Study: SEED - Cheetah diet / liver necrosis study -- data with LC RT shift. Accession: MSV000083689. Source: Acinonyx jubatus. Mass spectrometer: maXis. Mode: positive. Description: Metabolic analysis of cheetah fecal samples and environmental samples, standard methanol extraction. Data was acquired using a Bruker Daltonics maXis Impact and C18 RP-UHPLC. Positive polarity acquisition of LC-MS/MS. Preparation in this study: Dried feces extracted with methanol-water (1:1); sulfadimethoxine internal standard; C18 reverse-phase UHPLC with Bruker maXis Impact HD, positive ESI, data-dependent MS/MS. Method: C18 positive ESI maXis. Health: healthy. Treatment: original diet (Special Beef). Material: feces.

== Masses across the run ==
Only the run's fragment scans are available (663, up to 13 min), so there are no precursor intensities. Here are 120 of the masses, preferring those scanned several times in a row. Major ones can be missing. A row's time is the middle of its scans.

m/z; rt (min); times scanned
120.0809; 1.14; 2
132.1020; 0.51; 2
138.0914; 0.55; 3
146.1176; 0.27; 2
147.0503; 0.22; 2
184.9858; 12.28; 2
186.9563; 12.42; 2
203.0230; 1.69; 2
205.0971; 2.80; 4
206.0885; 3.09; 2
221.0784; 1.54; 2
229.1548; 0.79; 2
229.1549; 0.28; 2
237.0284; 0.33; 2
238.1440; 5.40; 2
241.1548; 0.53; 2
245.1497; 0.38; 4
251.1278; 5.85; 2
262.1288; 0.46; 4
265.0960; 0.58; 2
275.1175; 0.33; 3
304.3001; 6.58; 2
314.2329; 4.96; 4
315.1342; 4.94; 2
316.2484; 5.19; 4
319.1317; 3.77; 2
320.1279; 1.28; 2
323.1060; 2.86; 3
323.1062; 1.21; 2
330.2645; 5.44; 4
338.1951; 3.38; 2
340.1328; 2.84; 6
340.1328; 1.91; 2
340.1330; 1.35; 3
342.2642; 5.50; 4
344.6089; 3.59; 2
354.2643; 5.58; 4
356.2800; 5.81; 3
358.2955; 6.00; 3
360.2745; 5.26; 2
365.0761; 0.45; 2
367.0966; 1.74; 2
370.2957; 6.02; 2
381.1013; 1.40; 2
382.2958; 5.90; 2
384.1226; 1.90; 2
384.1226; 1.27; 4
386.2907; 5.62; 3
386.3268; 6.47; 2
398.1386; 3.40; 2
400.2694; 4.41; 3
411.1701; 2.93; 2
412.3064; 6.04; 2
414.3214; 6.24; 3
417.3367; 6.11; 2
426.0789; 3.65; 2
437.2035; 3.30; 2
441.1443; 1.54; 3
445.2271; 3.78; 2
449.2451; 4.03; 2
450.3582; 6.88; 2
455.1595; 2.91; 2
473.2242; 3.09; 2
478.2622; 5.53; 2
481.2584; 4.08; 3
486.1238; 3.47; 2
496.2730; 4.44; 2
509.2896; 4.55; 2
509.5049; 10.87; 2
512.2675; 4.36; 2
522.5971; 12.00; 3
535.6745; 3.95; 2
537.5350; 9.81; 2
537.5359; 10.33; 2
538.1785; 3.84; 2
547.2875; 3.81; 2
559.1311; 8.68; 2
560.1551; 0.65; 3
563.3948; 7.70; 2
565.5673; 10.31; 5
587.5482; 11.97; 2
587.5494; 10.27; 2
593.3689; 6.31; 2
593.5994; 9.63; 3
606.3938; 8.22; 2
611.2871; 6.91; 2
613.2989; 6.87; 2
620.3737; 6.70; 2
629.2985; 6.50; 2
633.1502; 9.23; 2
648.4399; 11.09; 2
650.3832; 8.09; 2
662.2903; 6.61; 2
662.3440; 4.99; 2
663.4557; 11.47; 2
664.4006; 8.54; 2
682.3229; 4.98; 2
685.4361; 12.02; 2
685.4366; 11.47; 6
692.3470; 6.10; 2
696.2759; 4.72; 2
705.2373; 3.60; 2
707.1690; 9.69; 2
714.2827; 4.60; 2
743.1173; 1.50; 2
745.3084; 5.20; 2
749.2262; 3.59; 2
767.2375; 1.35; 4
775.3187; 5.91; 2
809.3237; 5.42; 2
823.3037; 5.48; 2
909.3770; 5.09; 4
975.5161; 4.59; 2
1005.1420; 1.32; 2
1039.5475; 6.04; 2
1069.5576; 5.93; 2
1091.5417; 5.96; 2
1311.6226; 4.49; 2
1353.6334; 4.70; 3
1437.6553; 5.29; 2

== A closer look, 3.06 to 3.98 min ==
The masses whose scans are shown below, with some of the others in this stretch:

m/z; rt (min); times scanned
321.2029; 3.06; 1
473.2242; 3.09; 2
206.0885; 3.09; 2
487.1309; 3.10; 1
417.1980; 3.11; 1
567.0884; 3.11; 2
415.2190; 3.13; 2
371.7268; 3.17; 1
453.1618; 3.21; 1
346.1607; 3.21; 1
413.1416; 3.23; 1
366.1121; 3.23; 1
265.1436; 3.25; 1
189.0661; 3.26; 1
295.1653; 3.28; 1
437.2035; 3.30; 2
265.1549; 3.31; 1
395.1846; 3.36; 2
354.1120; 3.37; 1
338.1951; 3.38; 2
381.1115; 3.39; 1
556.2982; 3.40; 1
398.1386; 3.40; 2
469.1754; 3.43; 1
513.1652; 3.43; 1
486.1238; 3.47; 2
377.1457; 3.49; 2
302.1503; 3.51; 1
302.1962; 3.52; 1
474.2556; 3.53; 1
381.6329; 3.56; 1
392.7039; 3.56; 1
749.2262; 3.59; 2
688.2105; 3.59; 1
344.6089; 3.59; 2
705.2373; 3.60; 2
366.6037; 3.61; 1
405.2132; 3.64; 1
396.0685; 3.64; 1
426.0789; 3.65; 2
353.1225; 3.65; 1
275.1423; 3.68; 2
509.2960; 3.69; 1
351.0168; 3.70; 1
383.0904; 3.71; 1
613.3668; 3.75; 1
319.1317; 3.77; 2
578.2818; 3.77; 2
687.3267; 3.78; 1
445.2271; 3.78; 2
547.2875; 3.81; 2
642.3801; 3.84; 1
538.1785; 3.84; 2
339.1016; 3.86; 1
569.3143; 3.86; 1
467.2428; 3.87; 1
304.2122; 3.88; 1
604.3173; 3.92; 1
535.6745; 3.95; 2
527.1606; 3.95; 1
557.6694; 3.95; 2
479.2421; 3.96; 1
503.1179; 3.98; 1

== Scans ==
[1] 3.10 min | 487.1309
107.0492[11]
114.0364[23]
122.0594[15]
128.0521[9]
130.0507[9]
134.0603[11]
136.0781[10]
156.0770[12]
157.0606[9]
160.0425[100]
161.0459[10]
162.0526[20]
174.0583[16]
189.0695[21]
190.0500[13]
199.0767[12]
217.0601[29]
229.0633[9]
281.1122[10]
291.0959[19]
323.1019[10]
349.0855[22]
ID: Small ions: 157.0606 C6H9N2O3+, 156.0770 C6H10N3O2+, 107.0492 C7H7O+.

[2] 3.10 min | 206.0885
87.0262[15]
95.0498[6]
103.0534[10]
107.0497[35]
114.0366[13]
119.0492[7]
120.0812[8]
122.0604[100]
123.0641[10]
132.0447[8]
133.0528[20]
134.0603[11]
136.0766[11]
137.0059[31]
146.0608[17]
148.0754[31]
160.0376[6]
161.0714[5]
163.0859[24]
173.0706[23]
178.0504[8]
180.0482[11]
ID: Small ions: 122.0604 C7H8NO+.

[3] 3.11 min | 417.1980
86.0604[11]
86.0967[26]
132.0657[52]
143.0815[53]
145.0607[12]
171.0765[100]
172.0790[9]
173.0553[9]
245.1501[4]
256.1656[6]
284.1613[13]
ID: C17H29N4O8+; most likely C17H28N4O8 as [M+H]+. No structure assigned.
Structure candidates for C17H28N4O8 [M+H]+, most likely first:
- CC(C)CC(NC(=O)CNC(=O)C(N)CC(=O)O)C(=O)N1CC(O)CC1C(=O)O (in silico), p=0.07
- CCC(C)C(NC(=O)C(CC(=O)O)NC(=O)CN)C(=O)N1CC(O)CC1C(=O)O (in silico), p=0.04
- something else, p=0.89
Fragment ions:
- 284.1613: C13H22N3O4+
- 256.1656: C12H22N3O3+
- 245.1501: C11H21N2O4+
- 173.0553: C6H9N2O4+
- 171.0765: C7H11N2O3+
- 145.0607: C5H9N2O3+
- 143.0815: C6H11N2O2+
- 132.0657: C5H10NO3+
- 86.0967: C5H12N+
- 86.0604: C4H8NO+

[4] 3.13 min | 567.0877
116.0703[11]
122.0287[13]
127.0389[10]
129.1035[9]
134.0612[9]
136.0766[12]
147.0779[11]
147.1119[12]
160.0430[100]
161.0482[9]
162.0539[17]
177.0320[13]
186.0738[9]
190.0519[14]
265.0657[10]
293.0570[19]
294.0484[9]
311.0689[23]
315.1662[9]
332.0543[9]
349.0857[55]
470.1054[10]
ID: Small ions: 127.0389 C6H7O3+, 116.0703 C5H10NO2+.

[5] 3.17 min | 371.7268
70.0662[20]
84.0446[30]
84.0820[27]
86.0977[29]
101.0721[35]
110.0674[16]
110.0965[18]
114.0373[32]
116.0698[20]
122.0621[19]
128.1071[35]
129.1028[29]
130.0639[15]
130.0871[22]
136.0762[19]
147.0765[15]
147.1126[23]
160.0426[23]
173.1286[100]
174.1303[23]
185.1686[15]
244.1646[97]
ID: Small ions: 147.1126 C6H15N2O2+, 147.0765 C5H11N2O3+, 136.0762 C8H10NO+, 129.1028 C6H13N2O+, 128.1071 C7H14NO+, 110.0965 C7H12N+, 84.0446 C4H6NO+. Often a marker: 136.0762 (tyrosine immonium), 84.0446 (glutamate or glutamine fragment); isomers are possible.

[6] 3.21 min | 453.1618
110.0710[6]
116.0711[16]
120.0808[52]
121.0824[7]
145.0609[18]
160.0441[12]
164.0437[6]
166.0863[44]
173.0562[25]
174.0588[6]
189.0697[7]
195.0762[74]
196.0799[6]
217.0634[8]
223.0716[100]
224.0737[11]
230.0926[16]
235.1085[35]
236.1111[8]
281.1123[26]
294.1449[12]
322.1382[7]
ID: C19H25N4O9+; most likely C19H24N4O9 as [M+H]+. No structure assigned.
Structure candidates for C19H24N4O9 [M+H]+, most likely first:
- NC(CC(=O)O)C(=O)NCC(=O)NC(CC(=O)O)C(=O)NC(Cc1ccccc1)C(=O)O (in silico), p=0.08
- NCC(=O)NC(CC(=O)O)C(=O)NC(CC(=O)O)C(=O)NC(Cc1ccccc1)C(=O)O (in silico), p=0.07
- something else, p=0.85
Fragment ions:
- 294.1449: C14H20N3O4+
- 281.1123: C13H17N2O5+
- 235.1085: C12H15N2O3+
- 230.0926: C12H12N3O2+
- 223.0716: C10H11N2O4+
- 195.0762: C9H11N2O3+
- 189.0697: C15H9+
- 173.0562: C6H9N2O4+
- 166.0863: C9H12NO2+
- 145.0609: C5H9N2O3+
- 120.0808: C8H10N+
- 116.0711: C5H10NO2+
- 110.0710: C5H8N3+

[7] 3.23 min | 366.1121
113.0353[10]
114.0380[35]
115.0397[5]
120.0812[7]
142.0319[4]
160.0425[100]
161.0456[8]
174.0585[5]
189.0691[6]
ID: C16H20N3O5S+; most likely C16H19N3O5S as [M+H]+. No structure assigned.
Structure candidates for C16H19N3O5S [M+H]+, most likely first:
- amoxicillin diketopiperazine, CC1(C)SC(C2NC(=O)C(c3ccc(O)cc3)NC2=O)NC1C(=O)O, p=0.18
- something else, p=0.82
Fragment ions:
- 174.0585: C7H12NO2S+
- 160.0425: C6H10NO2S+
- 142.0319: C6H8NOS+
- 120.0812: C8H10N+
- 114.0380: C5H8NS+
- 113.0353: C4H5N2O2+

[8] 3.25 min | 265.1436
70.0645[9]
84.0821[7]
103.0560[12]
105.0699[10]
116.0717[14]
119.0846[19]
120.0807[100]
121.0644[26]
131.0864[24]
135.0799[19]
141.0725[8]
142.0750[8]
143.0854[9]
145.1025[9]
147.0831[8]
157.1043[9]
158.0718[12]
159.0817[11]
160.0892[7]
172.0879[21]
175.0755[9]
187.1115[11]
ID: Precursor loses C6H10O4 to 119.0846. Small ions: 143.0854 C11H11+, 120.0807 C8H10N+, 105.0699 C8H9+, 70.0645 C4H8N+. Often a marker: 120.0807 (phenylalanine immonium); isomers are possible.

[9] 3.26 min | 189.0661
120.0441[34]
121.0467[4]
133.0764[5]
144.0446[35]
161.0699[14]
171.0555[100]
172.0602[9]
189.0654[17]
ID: Composition C10H9N2O2+; not identified further.
Fragment ions:
- 189.0654: precursor
- 171.0555: C10H7N2O+ (H2O lost)
- 144.0446: C9H6NO+ (CH3NO lost)
- 133.0764: C8H9N2+ (C2O2 lost)
- 120.0441: C7H6NO+ (C3H3NO lost)

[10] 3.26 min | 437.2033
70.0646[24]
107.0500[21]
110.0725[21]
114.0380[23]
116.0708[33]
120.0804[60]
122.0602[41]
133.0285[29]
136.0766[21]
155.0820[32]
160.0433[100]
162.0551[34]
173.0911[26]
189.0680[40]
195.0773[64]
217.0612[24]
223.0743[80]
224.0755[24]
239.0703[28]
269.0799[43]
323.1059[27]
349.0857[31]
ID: Ion formula probably C20H29N4O7+. This scan alone may not settle the call.
Fragment ions:
- 239.0703: C15H11O3+
- 223.0743: C13H9N3O+•
- 217.0612: C11H9N2O3+
- 195.0773: C9H11N2O3+
- 162.0551: C9H8NO2+
- 155.0820: C7H11N2O2+
- 136.0766: C8H10NO+
- 133.0285: C8H5O2+
- 122.0602: C7H8NO+
- 120.0804: C8H10N+
- 116.0708: C5H10NO2+
- 107.0500: C7H7O+
- 70.0646: C4H8N+

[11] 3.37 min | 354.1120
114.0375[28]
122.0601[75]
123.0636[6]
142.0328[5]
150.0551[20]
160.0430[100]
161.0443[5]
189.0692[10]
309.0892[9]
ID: Ion formula probably C15H20N3O5S+.
Fragment ions:
- 309.0892: C14H17N2O4S+ (CH3NO lost)
- 160.0430: C6H10NO2S+
- 150.0551: C8H8NO2+
- 142.0328: C6H8NOS+
- 122.0601: C7H8NO+
- 114.0375: C5H8NS+

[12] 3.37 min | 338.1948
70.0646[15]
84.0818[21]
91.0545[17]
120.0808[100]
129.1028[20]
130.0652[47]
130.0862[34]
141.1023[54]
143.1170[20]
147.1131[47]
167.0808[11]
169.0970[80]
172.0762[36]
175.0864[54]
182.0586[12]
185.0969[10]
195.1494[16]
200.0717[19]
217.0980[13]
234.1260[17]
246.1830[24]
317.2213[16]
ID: Small ions: 147.1131 C6H15N2O2+, 141.1023 C7H13N2O+, 130.0862 C6H12NO2+, 130.0652 C9H8N+, 129.1028 C6H13N2O+, 120.0808 C8H10N+, 91.0545 C7H7+, 70.0646 C4H8N+. Often a marker: 130.0652 (indole methylene), 120.0808 (phenylalanine immonium), 91.0545 (benzyl or tropylium); isomers are possible.

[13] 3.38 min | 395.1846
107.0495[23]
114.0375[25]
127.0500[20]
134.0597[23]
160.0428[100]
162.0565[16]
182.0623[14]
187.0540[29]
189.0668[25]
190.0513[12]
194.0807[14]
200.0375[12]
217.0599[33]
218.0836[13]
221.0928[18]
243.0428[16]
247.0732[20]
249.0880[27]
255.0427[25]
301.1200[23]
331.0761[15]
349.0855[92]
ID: Small ions: 127.0500 C5H7N2O2+, 107.0495 C7H7O+.

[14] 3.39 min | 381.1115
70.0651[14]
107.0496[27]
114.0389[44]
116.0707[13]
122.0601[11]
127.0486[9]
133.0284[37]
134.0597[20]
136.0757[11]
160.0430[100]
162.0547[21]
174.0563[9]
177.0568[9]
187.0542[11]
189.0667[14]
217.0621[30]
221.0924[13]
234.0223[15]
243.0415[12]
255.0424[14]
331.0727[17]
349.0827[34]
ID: C17H21N2O6S+; most likely C17H20N2O6S as [M+H]+. No structure assigned.
Structure candidates for C17H20N2O6S [M+H]+, most likely first:
- COC1(NC(=O)COc2ccccc2)C(=O)N2C(C(=O)O)C(C)(C)SC21, p=0.13
- something else, p=0.87
Fragment ions:
- 255.0424: C10H11N2O4S+
- 234.0223: C11H8NO3S+
- 221.0924: C11H13N2O3+
- 189.0667: C10H9N2O2+
- 162.0547: C9H8NO2+
- 160.0430: C6H10NO2S+
- 136.0757: C8H10NO+
- 134.0597: C8H8NO+
- 133.0284: C8H5O2+
- 122.0601: C7H8NO+
- 116.0707: C5H10NO2+
- 107.0496: C7H7O+
- 70.0651: C4H8N+

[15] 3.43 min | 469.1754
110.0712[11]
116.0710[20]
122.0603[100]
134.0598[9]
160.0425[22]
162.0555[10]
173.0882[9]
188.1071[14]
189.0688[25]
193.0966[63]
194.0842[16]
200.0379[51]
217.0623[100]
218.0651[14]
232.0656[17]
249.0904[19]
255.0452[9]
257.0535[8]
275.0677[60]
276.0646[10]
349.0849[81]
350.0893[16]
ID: Small ions: 122.0603 C7H8NO+, 116.0710 C5H10NO2+, 110.0712 C5H8N3+.

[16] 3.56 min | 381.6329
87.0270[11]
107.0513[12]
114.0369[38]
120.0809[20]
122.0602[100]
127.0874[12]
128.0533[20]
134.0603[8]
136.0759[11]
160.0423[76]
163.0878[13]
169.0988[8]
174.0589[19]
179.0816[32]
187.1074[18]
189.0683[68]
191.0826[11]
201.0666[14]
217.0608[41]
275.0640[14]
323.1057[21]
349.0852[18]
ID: Small ions: 136.0759 C8H10NO+, 122.0602 C7H8NO+, 120.0809 C8H10N+. Often a marker: 120.0809 (phenylalanine immonium); isomers are possible.

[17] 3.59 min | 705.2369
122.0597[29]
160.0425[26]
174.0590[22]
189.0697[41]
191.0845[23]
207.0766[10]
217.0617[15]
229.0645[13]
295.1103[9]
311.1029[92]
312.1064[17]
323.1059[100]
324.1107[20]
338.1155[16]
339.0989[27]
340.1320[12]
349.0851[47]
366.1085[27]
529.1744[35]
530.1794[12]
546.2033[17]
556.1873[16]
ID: [M+H]+ of C31H40N6O9S2; a weak lead is CC1(C)SC(CNC(=O)C(NC(=O)C(NC(=O)C(N)c2ccc(O)cc2)C2NC(C(=O)O)C(C)(C)S2)c2ccc(O)cc2)NC1C(=O)O or something close to it.
Structure candidates for C31H40N6O9S2 [M+H]+, most likely first:
- CC1(C)SC(CNC(=O)C(NC(=O)C(NC(=O)C(N)c2ccc(O)cc2)C2NC(C(=O)O)C(C)(C)S2)c2ccc(O)cc2)NC1C(=O)O, p=0.39
- something else, p=0.61
Fragment ions:
- 217.0617: C11H9N2O3+
- 207.0766: C10H11N2O3+
- 191.0845: C7H15N2O2S+
- 174.0590: C7H12NO2S+
- 160.0425: C6H10NO2S+
- 122.0597: C7H8NO+

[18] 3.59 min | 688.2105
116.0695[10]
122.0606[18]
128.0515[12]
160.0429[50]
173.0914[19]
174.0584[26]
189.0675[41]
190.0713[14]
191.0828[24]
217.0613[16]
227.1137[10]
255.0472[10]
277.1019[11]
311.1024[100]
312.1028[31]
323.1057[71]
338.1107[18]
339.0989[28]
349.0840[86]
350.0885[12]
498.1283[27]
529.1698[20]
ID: Elutes with scan 17, and together they fit one molecule, C31H40N6O9S2, as [M+H]+ there and [M+H-NH3]+ here. So this ion is probably C31H38N5O9S2+.
Fragment ions:
- 227.1137: C9H15N4O3+
- 217.0613: C11H9N2O3+
- 174.0584: C7H12NO2S+
- 173.0914: C7H13N2O3+
- 160.0429: C6H10NO2S+
- 122.0606: C7H8NO+

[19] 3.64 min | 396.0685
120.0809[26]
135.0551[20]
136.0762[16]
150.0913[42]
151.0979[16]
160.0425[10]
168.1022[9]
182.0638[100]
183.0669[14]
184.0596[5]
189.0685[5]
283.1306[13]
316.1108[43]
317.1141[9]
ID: C16H18N3O5S2+; most likely C16H17N3O5S2 as [M+H]+. No structure assigned.
Structure candidates for C16H17N3O5S2 [M+H]+, most likely first:
- COc1c(C)cnc(CSc2nc3ccc(OS(=O)(=O)O)cc3[nH]2)c1C (in silico), p=0.22
- something else, p=0.78
Fragment ions:
- 316.1108: C16H18N3O2S+ (SO3 lost)
- 283.1306: C16H17N3O2+•
- 189.0685: C7H13N2O2S+
- 184.0596: C8H10NO4+
- 182.0638: C9H12NOS+
- 168.1022: C9H14NO2+
- 160.0425: C6H10NO2S+
- 150.0913: C9H12NO+
- 136.0762: C8H10NO+
- 135.0551: C7H7N2O+
- 120.0809: C8H10N+

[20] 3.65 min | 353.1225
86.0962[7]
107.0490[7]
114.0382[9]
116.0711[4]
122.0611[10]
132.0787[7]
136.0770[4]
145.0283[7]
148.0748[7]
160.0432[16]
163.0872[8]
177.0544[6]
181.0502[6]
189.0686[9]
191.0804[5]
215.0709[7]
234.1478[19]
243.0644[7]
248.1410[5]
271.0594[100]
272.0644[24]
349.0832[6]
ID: Ion formula probably C17H21O8+.
Fragment ions:
- 271.0594: C15H11O5+
- 243.0644: C14H11O4+
- 215.0709: C13H11O3+
- 181.0502: C9H9O4+
- 177.0544: C10H9O3+
- 145.0283: C9H5O2+
- 107.0490: C7H7O+

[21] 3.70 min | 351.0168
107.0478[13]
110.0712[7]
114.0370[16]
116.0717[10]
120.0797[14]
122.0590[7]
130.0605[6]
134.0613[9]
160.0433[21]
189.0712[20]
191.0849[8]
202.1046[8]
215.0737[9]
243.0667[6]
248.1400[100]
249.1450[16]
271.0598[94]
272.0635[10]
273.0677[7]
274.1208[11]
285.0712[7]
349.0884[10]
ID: Precursor loses SO3 to 271.0598. Small ions: 110.0712 C5H8N3+.

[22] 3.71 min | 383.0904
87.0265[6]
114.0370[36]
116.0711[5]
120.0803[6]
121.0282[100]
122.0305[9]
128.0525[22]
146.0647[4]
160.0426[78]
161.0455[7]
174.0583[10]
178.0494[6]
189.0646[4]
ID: C16H19N2O7S+; most likely C16H18N2O7S as [M+H]+. No structure assigned.
Structure candidates for C16H18N2O7S [M+H]+, most likely first:
- CC1(C)SC(C(NC(=O)C(=O)c2ccc(O)cc2)C(=O)O)NC1C(=O)O (in silico), p=0.22
- something else, p=0.78
Fragment ions:
- 178.0494: C9H8NO3+
- 174.0583: C7H12NO2S+
- 160.0426: C6H10NO2S+
- 128.0525: C6H10NS+
- 121.0282: C7H5O2+
- 120.0803: C8H10N+
- 116.0711: C5H10NO2+
- 114.0370: C5H8NS+
- 87.0265: C4H7S+

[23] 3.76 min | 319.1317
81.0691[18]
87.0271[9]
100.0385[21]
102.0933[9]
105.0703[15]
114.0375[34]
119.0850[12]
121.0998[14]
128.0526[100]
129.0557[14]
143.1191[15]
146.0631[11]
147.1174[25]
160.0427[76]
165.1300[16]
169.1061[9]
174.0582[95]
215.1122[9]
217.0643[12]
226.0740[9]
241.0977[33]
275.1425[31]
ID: Precursor loses CO2 to 275.1425. Small ions: 147.1174 C11H15+, 119.0850 C9H11+, 105.0703 C8H9+. Formula candidates: C13H23N2O5S+, score 0.16.

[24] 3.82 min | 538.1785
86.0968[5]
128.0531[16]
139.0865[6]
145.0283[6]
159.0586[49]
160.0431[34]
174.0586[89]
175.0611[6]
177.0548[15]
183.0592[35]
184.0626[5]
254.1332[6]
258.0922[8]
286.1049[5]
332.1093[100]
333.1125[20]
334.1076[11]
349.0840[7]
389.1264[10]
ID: C23H32N5O6S2+; most likely C23H31N5O6S2 as [M+H]+. No structure assigned.
Structure candidates for C23H31N5O6S2 [M+H]+, most likely first:
- CC1(C)SC(CNC(=O)C2N3C(=O)C(NC(=O)C(N)c4ccc(O)cc4)C3SC2(C)C)NC1C(=O)O (in silico), p=0.23
- something else, p=0.77
Fragment ions:
- 389.1264: C18H21N4O4S+
- 286.1049: C12H20N3OS2+
- 254.1332: C12H20N3OS+
- 183.0592: C8H11N2OS+
- 177.0548: C10H9O3+
- 174.0586: C7H12NO2S+
- 160.0431: C6H10NO2S+
- 159.0586: C6H11N2OS+
- 145.0283: C9H5O2+
- 139.0865: C7H11N2O+
- 128.0531: C6H10NS+
- 86.0968: C5H12N+

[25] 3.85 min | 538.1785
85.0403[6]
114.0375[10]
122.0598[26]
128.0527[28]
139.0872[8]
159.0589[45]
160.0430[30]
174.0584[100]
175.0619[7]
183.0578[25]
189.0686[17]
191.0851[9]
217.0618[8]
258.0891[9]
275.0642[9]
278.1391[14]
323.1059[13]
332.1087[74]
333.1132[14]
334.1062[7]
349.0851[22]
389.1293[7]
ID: C23H32N5O6S2+; most likely C23H31N5O6S2 as [M+H]+. No structure assigned.
Structure candidates for C23H31N5O6S2 [M+H]+, most likely first:
- CC1(C)SC(CNC(=O)C2N3C(=O)C(NC(=O)C(N)c4ccc(O)cc4)C3SC2(C)C)NC1C(=O)O (in silico), p=0.23
- something else, p=0.77
Fragment ions:
- 349.0851: C16H17N2O5S+
- 332.1087: C13H22N3O3S2+
- 323.1059: C15H19N2O4S+
- 217.0618: C11H9N2O3+
- 189.0686: C7H13N2O2S+
- 183.0578: C8H11N2OS+
- 174.0584: C7H12NO2S+
- 160.0430: C6H10NO2S+
- 159.0589: C6H11N2OS+
- 139.0872: C7H11N2O+
- 128.0527: C6H10NS+
- 122.0598: C7H8NO+
- 114.0375: C5H8NS+
- 85.0403: C3H5N2O+

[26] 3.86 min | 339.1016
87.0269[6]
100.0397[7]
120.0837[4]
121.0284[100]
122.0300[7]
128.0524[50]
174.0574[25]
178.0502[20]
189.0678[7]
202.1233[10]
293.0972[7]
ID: C15H19N2O5S+; most likely C15H18N2O5S as [M+H]+. No structure assigned.
Structure candidates for C15H18N2O5S [M+H]+, most likely first:
- CC1(C)SC(CNC(=O)C(=O)c2ccc(O)cc2)NC1C(=O)O (in silico), p=0.12
- CC1(C)SC(C(C=O)NC(=O)c2ccccc2O)NC1C(=O)O (in silico), p=0.04
- something else, p=0.84
Fragment ions:
- 202.1233: C13H16NO+
- 178.0502: C9H8NO3+
- 128.0524: C6H10NS+
- 121.0284: C7H5O2+
- 120.0837: C5H14NS+
- 100.0397: C4H6NO2+
- 87.0269: C4H7S+

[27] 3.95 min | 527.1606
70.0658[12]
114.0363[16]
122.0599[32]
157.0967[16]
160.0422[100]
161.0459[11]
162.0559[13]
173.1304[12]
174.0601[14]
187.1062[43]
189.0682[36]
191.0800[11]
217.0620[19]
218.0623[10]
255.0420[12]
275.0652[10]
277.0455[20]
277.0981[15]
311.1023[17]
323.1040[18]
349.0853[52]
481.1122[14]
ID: Small ions: 122.0599 C7H8NO+, 70.0658 C4H8N+.

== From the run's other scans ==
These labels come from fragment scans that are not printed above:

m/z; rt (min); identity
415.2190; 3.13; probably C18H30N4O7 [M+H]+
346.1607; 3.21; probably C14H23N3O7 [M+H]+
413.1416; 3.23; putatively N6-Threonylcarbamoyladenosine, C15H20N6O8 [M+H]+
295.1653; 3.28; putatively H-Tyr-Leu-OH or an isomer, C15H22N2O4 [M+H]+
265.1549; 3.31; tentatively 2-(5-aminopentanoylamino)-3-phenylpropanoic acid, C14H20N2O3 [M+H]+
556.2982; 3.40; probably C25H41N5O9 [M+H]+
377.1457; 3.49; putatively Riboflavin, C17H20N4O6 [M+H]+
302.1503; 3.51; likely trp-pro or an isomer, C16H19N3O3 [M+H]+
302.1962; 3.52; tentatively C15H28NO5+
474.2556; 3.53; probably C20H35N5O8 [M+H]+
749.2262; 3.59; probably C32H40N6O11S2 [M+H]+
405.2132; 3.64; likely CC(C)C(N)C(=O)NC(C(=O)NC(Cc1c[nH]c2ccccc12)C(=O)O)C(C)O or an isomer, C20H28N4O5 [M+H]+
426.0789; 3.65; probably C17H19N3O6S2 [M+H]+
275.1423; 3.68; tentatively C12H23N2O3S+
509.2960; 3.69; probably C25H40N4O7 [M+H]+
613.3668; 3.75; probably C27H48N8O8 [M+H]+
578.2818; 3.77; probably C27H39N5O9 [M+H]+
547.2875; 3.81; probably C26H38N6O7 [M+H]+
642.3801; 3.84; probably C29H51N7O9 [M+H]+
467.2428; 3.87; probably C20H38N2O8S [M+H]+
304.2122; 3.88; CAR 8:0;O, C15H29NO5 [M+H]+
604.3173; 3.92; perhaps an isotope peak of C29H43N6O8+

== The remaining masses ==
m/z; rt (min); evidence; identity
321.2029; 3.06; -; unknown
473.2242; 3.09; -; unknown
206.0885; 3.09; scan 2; unknown
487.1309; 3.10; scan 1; unknown
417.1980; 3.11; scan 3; probably C17H28N4O8 [M+H]+
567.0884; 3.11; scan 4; unknown
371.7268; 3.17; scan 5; unknown
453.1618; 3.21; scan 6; probably C19H24N4O9 [M+H]+
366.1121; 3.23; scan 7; probably C16H19N3O5S [M+H]+
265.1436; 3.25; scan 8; unknown
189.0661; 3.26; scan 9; C10H9N2O2+
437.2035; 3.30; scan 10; tentatively C20H29N4O7+
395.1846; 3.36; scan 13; unknown
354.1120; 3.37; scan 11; tentatively C15H20N3O5S+
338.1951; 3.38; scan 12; unknown
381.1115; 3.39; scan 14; probably C17H20N2O6S [M+H]+
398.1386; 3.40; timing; probably [M+NH4]+ of the molecule that gives 381.1115 (C17H20N2O6S)
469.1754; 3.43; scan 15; unknown
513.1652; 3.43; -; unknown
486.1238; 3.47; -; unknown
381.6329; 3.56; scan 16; unknown
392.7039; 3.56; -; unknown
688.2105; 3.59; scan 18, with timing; probably [M+H-NH3]+ of the molecule that gives 705.2373 (C31H40N6O9S2)
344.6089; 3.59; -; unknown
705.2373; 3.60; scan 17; tentatively CC1(C)SC(CNC(=O)C(NC(=O)C(NC(=O)C(N)c2ccc(O)cc2)C2NC(C(=O)O)C(C)(C)S2)c2ccc(O)cc2)NC1C(=O)O or an isomer, C31H40N6O9S2 [M+H]+
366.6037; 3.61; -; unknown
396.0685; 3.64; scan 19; probably C16H17N3O5S2 [M+H]+
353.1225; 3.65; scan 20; tentatively C17H21O8+
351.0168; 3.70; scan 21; unknown
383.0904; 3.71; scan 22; probably C16H18N2O7S [M+H]+
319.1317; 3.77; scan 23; unknown
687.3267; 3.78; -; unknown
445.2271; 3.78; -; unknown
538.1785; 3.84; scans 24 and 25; probably C23H31N5O6S2 [M+H]+
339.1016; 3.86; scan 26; probably C15H18N2O5S [M+H]+
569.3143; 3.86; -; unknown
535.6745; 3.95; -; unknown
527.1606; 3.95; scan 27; unknown
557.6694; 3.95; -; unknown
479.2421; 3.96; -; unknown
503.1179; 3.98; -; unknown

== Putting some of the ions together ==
- At 3.39 min, 2 masses probably come from one molecule, C17H20N2O6S: 381.1115 [M+H]+ and 398.1386 [M+NH4]+.
- At 3.60 min, 2 masses probably come from one molecule, tentatively CC1(C)SC(CNC(=O)C(NC(=O)C(NC(=O)C(N)c2ccc(O)cc2)C2NC(C(=O)O)C(C)(C)S2)c2ccc(O)cc2)NC1C(=O)O or an isomer (C31H40N6O9S2): 705.2373 [M+H]+ and 688.2105 [M+H-NH3]+.